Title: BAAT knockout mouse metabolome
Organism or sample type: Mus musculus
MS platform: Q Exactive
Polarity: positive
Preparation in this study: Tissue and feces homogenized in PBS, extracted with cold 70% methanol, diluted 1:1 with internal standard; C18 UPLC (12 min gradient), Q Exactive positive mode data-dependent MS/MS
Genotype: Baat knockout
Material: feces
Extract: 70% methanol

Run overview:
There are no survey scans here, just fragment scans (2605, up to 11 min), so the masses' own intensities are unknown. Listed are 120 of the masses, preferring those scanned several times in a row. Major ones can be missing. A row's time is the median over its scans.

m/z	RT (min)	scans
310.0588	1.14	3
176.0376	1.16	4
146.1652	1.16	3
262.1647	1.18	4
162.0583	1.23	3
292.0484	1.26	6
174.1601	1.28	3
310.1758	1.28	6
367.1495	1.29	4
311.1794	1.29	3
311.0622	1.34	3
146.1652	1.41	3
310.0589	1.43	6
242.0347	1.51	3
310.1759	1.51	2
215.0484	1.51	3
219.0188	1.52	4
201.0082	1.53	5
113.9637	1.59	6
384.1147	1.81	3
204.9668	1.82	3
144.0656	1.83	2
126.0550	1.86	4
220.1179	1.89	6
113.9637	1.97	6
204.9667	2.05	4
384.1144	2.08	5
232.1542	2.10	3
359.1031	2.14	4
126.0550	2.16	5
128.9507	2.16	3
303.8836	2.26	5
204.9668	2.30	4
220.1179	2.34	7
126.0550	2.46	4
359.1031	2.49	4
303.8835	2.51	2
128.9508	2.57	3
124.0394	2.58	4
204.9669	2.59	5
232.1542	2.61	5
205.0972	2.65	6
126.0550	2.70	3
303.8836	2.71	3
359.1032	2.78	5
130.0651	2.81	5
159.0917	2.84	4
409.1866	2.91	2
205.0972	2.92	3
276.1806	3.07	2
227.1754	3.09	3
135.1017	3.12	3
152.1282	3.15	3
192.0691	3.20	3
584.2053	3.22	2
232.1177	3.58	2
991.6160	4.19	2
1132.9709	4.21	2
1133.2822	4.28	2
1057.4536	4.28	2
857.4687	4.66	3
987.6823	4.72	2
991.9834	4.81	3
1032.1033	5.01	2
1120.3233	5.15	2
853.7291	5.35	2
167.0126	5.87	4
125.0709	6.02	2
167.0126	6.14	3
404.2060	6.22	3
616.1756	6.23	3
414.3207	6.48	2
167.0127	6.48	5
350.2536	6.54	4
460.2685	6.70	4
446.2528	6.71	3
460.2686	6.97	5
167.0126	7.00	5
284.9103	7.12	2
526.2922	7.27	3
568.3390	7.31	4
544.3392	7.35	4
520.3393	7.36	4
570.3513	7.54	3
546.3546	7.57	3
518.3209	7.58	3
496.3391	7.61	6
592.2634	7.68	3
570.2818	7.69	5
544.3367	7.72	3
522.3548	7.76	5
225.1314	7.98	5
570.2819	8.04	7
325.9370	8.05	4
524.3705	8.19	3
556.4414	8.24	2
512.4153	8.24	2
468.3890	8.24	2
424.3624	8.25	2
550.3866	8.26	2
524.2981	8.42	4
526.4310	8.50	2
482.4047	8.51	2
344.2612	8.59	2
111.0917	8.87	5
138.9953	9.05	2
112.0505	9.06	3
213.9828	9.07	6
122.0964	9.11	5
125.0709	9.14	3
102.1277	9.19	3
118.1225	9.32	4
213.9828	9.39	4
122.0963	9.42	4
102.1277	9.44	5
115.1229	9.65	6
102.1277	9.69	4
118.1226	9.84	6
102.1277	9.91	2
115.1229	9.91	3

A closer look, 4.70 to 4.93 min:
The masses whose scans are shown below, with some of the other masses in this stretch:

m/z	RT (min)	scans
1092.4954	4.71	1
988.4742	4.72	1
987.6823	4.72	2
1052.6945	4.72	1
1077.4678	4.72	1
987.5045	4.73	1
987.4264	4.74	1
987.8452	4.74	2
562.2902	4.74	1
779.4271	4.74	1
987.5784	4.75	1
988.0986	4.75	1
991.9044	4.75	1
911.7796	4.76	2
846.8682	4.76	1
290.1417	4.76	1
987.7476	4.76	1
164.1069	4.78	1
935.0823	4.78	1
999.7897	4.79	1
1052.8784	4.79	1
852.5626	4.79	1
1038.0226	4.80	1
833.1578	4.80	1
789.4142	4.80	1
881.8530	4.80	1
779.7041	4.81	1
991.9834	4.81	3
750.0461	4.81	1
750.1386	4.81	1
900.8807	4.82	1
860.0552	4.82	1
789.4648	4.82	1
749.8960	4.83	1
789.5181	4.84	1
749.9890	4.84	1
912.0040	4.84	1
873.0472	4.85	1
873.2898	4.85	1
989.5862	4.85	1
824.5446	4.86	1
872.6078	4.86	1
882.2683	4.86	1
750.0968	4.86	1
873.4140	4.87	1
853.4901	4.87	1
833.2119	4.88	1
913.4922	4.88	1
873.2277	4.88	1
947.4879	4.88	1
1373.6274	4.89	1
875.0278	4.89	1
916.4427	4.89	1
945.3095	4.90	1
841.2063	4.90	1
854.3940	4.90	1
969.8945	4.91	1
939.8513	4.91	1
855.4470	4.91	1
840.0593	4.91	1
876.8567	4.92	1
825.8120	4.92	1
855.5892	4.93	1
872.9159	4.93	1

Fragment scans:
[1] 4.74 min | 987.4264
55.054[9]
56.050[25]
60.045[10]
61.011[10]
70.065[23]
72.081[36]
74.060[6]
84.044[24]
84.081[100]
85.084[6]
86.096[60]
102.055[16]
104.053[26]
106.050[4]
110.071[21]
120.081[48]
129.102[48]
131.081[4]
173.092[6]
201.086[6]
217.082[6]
By mass alone: 86.096 C5H12N+, 84.081 C5H10N+, 84.044 C4H6NO+, 72.081 C4H10N+, 56.050 C3H6N+. No confident formula. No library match.

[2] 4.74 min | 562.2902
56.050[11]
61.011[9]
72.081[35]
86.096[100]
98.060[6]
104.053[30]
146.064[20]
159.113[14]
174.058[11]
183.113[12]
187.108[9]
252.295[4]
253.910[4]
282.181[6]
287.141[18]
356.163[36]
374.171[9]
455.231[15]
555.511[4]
Likely formula C24H43N5O8S ([M+H]+, ion C24H44N5O8S+). Likely class: Carboxylic acids and derivatives.
Chance of each structure for C24H43N5O8S [M+H]+:
CSCCC(NC(C)=O)C(=O)NC(CC(C)C)C(=O)NC(CO)C(=O)NC(C(=O)NC(C)C(=O)O)C(C)C (in silico) 16%
none of these 84%

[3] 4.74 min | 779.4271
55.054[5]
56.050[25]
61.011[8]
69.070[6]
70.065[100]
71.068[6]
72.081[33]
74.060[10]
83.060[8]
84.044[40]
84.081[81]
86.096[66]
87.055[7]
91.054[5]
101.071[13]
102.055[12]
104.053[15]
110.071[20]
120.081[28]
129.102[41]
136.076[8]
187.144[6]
By mass alone: 86.096 C5H12N+, 84.081 C5H10N+, 84.044 C4H6NO+, 72.081 C4H10N+, 70.065 C4H8N+. No confident formula. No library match.

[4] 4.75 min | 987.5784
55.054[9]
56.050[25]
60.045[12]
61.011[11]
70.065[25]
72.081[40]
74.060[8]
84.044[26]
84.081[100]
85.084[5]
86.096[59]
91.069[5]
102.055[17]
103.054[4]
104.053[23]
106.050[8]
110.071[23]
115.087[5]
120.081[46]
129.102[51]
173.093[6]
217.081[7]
Best ion formula, uncertain: C54H87N2O10S2+. Another ion of the same compound would help confirm this.

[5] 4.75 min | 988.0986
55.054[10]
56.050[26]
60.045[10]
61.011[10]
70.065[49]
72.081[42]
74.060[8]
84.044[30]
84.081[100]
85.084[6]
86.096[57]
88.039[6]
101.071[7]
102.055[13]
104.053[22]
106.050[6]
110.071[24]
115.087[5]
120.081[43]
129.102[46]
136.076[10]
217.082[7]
By mass alone: 86.096 C5H12N+, 84.081 C5H10N+, 84.044 C4H6NO+, 72.081 C4H10N+, 70.065 C4H8N+. No confident formula. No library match.

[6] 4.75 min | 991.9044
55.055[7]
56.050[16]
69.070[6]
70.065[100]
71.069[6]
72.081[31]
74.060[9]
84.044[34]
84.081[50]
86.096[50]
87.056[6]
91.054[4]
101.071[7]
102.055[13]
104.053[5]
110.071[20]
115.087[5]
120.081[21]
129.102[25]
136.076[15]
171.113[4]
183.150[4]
By mass alone: 86.096 C5H12N+, 84.081 C5H10N+, 84.044 C4H6NO+, 72.081 C4H10N+, 70.065 C4H8N+. No confident formula. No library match.

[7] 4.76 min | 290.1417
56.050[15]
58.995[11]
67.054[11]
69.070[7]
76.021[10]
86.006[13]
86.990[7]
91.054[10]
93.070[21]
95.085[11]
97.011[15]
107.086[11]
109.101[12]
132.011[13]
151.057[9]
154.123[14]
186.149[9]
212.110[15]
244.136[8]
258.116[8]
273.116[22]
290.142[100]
Peaks explained: 273.116 C13H21O4S+, 212.110 C11H18NOS+, 93.070 C7H9+. Likely formula C13H23NO4S ([M+H]+, ion C13H24NO4S+). Likely class: Carboxylic acids and derivatives.
Chance of each structure for C13H23NO4S [M+H]+:
COC(=O)CCCCCCCC1NC(C(=O)O)CS1 (in silico) 19%
none of these 81%

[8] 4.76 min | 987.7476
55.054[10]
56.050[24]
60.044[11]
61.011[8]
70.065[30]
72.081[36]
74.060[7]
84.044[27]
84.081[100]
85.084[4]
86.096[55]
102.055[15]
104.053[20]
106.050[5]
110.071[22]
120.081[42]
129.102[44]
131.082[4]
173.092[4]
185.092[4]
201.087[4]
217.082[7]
By mass alone: 86.096 C5H12N+, 84.081 C5H10N+, 84.044 C4H6NO+, 72.081 C4H10N+, 70.065 C4H8N+. No confident formula. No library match.

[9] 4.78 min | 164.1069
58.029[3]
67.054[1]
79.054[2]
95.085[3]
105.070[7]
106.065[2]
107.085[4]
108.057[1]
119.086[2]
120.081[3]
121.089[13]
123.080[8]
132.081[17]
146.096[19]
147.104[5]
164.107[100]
Assigned ions: 146.096 C10H12N+, 132.081 C9H10N+, 123.080 C8H11O+, 107.085 C8H11+, 105.070 C8H9+, 95.085 C7H11+. Composition C10H14NO+; not identified further. Likely class: Benzene and substituted derivatives.

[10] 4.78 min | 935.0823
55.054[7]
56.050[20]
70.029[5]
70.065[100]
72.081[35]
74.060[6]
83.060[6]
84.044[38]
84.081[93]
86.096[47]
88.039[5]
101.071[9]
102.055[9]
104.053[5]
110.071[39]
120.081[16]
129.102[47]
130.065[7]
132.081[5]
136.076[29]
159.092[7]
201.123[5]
By mass alone: 110.071 C5H8N3+, 86.096 C5H12N+, 84.081 C5H10N+, 84.044 C4H6NO+, 70.065 C4H8N+. No confident formula. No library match.

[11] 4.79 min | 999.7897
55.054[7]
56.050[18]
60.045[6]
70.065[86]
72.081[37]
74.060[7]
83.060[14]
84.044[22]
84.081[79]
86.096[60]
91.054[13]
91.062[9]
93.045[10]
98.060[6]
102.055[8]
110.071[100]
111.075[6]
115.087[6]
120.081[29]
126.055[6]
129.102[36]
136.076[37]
By mass alone: 110.071 C5H8N3+, 86.096 C5H12N+, 84.081 C5H10N+, 72.081 C4H10N+, 70.065 C4H8N+. No confident formula. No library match.

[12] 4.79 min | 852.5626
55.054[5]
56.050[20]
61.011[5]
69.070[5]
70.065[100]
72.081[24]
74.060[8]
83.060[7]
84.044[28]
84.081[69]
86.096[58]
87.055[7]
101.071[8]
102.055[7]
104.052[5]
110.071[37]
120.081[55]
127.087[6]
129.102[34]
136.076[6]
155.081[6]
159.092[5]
By mass alone: 110.071 C5H8N3+, 86.096 C5H12N+, 84.081 C5H10N+, 84.044 C4H6NO+, 70.065 C4H8N+. No confident formula. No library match.

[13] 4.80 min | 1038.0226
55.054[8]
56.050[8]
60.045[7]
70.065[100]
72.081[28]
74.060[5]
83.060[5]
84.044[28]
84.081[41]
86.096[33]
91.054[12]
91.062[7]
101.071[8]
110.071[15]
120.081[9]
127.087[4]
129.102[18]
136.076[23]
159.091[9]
By mass alone: 86.096 C5H12N+, 84.081 C5H10N+, 84.044 C4H6NO+, 72.081 C4H10N+, 70.065 C4H8N+. No confident formula. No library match.

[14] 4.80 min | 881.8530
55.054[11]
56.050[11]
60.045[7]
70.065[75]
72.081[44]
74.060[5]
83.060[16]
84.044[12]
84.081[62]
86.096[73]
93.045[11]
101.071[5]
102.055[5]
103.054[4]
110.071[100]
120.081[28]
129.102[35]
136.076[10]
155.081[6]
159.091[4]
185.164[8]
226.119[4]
By mass alone: 110.071 C5H8N3+, 86.096 C5H12N+, 84.081 C5H10N+, 72.081 C4H10N+, 70.065 C4H8N+. No confident formula. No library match.

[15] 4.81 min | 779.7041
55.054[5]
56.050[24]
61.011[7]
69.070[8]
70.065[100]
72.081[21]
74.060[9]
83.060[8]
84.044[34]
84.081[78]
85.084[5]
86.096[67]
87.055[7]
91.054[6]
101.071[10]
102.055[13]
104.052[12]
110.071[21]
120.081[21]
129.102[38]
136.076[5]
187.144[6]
By mass alone: 86.096 C5H12N+, 84.081 C5H10N+, 84.044 C4H6NO+, 70.065 C4H8N+, 56.050 C3H6N+. No confident formula. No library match.

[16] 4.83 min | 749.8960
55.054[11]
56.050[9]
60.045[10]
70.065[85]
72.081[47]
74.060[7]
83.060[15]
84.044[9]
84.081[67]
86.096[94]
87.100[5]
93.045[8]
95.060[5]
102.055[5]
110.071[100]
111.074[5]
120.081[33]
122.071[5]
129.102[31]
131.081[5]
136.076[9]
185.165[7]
By mass alone: 110.071 C5H8N3+, 86.096 C5H12N+, 84.081 C5H10N+, 72.081 C4H10N+, 70.065 C4H8N+. No confident formula. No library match.

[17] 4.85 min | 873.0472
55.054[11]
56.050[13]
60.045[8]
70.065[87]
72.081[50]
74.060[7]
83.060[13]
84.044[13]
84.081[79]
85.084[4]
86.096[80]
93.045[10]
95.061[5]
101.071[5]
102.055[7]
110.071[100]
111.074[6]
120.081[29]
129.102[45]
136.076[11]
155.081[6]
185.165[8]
By mass alone: 110.071 C5H8N3+, 86.096 C5H12N+, 84.081 C5H10N+, 72.081 C4H10N+, 70.065 C4H8N+. No confident formula. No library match.

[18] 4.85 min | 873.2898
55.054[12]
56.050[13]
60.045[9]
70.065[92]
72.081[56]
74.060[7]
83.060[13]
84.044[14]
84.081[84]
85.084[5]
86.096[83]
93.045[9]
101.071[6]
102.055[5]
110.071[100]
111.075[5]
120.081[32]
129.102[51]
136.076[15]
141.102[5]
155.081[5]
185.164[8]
By mass alone: 110.071 C5H8N3+, 86.096 C5H12N+, 84.081 C5H10N+, 72.081 C4H10N+, 70.065 C4H8N+. No confident formula. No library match.

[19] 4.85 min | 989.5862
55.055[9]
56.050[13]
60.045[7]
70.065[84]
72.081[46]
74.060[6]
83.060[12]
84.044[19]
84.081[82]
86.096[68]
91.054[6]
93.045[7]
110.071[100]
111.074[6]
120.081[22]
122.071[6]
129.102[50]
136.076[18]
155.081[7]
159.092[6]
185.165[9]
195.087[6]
Best ion formula, uncertain: C56H77N8O8+. Another ion of the same compound would help confirm this.

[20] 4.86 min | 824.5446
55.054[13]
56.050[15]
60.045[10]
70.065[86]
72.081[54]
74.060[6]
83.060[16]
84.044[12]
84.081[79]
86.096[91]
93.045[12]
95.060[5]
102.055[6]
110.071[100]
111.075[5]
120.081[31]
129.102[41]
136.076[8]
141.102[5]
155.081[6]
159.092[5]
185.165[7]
By mass alone: 110.071 C5H8N3+, 86.096 C5H12N+, 84.081 C5H10N+, 72.081 C4H10N+, 70.065 C4H8N+. No confident formula. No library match.

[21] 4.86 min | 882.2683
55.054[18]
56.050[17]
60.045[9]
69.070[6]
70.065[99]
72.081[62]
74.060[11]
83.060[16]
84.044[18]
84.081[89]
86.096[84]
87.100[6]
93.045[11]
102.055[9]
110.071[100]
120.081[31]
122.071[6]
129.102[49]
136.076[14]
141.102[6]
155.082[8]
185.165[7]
By mass alone: 110.071 C5H8N3+, 86.096 C5H12N+, 84.081 C5H10N+, 72.081 C4H10N+, 70.065 C4H8N+. No confident formula. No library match.

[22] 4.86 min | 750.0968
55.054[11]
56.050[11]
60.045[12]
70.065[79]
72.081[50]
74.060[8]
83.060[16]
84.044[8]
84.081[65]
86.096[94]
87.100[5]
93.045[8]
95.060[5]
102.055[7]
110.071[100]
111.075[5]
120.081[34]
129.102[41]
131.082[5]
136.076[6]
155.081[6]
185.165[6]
By mass alone: 110.071 C5H8N3+, 86.096 C5H12N+, 84.081 C5H10N+, 72.081 C4H10N+, 70.065 C4H8N+. No confident formula. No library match.

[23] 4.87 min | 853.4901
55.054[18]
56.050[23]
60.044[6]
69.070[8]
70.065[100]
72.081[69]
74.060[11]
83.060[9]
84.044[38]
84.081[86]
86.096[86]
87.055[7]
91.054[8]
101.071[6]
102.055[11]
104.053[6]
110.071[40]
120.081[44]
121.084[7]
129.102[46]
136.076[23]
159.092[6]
By mass alone: 110.071 C5H8N3+, 86.096 C5H12N+, 84.081 C5H10N+, 72.081 C4H10N+, 70.065 C4H8N+. No confident formula. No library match.

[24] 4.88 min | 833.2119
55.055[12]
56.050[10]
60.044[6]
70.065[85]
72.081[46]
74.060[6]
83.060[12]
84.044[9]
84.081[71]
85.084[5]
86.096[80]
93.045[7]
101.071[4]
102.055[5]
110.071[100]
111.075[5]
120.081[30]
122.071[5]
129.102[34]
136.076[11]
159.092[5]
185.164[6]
By mass alone: 110.071 C5H8N3+, 86.096 C5H12N+, 84.081 C5H10N+, 72.081 C4H10N+, 70.065 C4H8N+. No confident formula. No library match.

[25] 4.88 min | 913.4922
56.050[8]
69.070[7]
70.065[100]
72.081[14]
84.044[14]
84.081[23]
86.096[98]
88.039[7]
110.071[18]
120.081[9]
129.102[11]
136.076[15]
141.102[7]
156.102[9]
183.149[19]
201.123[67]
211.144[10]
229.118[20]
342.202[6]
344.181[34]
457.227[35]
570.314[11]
Assigned ions: 344.181 C15H26N3O6+, 229.118 C10H17N2O4+, 201.123 C9H17N2O3+, 86.096 C5H12N+, 84.081 C5H10N+, 70.065 C4H8N+. Likely formula C41H68N8O15 ([M+H]+, ion C41H69N8O15+).

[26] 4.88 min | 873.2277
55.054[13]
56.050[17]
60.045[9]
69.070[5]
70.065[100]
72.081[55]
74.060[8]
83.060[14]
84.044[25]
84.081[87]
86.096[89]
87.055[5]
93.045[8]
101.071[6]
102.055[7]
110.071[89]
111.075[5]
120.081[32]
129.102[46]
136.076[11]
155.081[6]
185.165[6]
By mass alone: 110.071 C5H8N3+, 86.096 C5H12N+, 84.081 C5H10N+, 72.081 C4H10N+, 70.065 C4H8N+. No confident formula. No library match.

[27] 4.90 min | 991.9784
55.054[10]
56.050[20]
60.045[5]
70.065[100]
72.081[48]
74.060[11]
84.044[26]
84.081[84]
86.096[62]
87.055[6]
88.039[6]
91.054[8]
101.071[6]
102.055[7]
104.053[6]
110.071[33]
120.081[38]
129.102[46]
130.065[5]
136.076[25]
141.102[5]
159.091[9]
By mass alone: 110.071 C5H8N3+, 86.096 C5H12N+, 84.081 C5H10N+, 72.081 C4H10N+, 70.065 C4H8N+. No confident formula. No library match.

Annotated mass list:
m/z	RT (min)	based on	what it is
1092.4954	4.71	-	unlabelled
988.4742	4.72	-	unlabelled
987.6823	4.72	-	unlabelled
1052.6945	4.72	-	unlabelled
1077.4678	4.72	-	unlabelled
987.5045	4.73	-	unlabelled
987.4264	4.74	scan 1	unlabelled
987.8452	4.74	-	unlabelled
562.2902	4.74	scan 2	probably C24H43N5O8S [M+H]+
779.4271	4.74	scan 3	unlabelled
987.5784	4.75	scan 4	tentatively C54H87N2O10S2+
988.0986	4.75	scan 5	unlabelled
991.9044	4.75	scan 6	unlabelled
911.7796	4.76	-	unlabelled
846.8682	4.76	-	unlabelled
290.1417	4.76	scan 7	probably C13H23NO4S [M+H]+
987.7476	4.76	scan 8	unlabelled
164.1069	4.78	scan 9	C10H14NO+
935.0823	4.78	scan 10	unlabelled
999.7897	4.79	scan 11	unlabelled
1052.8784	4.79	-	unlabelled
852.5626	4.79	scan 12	unlabelled
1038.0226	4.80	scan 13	unlabelled
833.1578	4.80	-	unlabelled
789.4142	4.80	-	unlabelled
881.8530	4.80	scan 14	unlabelled
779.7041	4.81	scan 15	unlabelled
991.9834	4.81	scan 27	unlabelled
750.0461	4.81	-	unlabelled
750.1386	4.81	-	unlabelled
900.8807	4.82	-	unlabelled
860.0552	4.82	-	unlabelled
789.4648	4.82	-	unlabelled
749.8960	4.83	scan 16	unlabelled
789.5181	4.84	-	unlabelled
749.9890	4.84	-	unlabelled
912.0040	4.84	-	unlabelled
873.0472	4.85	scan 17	unlabelled
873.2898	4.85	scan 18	unlabelled
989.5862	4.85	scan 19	tentatively C56H77N8O8+
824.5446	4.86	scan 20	unlabelled
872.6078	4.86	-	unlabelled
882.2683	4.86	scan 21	unlabelled
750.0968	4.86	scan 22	unlabelled
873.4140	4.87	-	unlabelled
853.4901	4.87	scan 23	unlabelled
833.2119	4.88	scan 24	unlabelled
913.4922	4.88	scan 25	probably C41H68N8O15 [M+H]+
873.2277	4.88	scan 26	unlabelled
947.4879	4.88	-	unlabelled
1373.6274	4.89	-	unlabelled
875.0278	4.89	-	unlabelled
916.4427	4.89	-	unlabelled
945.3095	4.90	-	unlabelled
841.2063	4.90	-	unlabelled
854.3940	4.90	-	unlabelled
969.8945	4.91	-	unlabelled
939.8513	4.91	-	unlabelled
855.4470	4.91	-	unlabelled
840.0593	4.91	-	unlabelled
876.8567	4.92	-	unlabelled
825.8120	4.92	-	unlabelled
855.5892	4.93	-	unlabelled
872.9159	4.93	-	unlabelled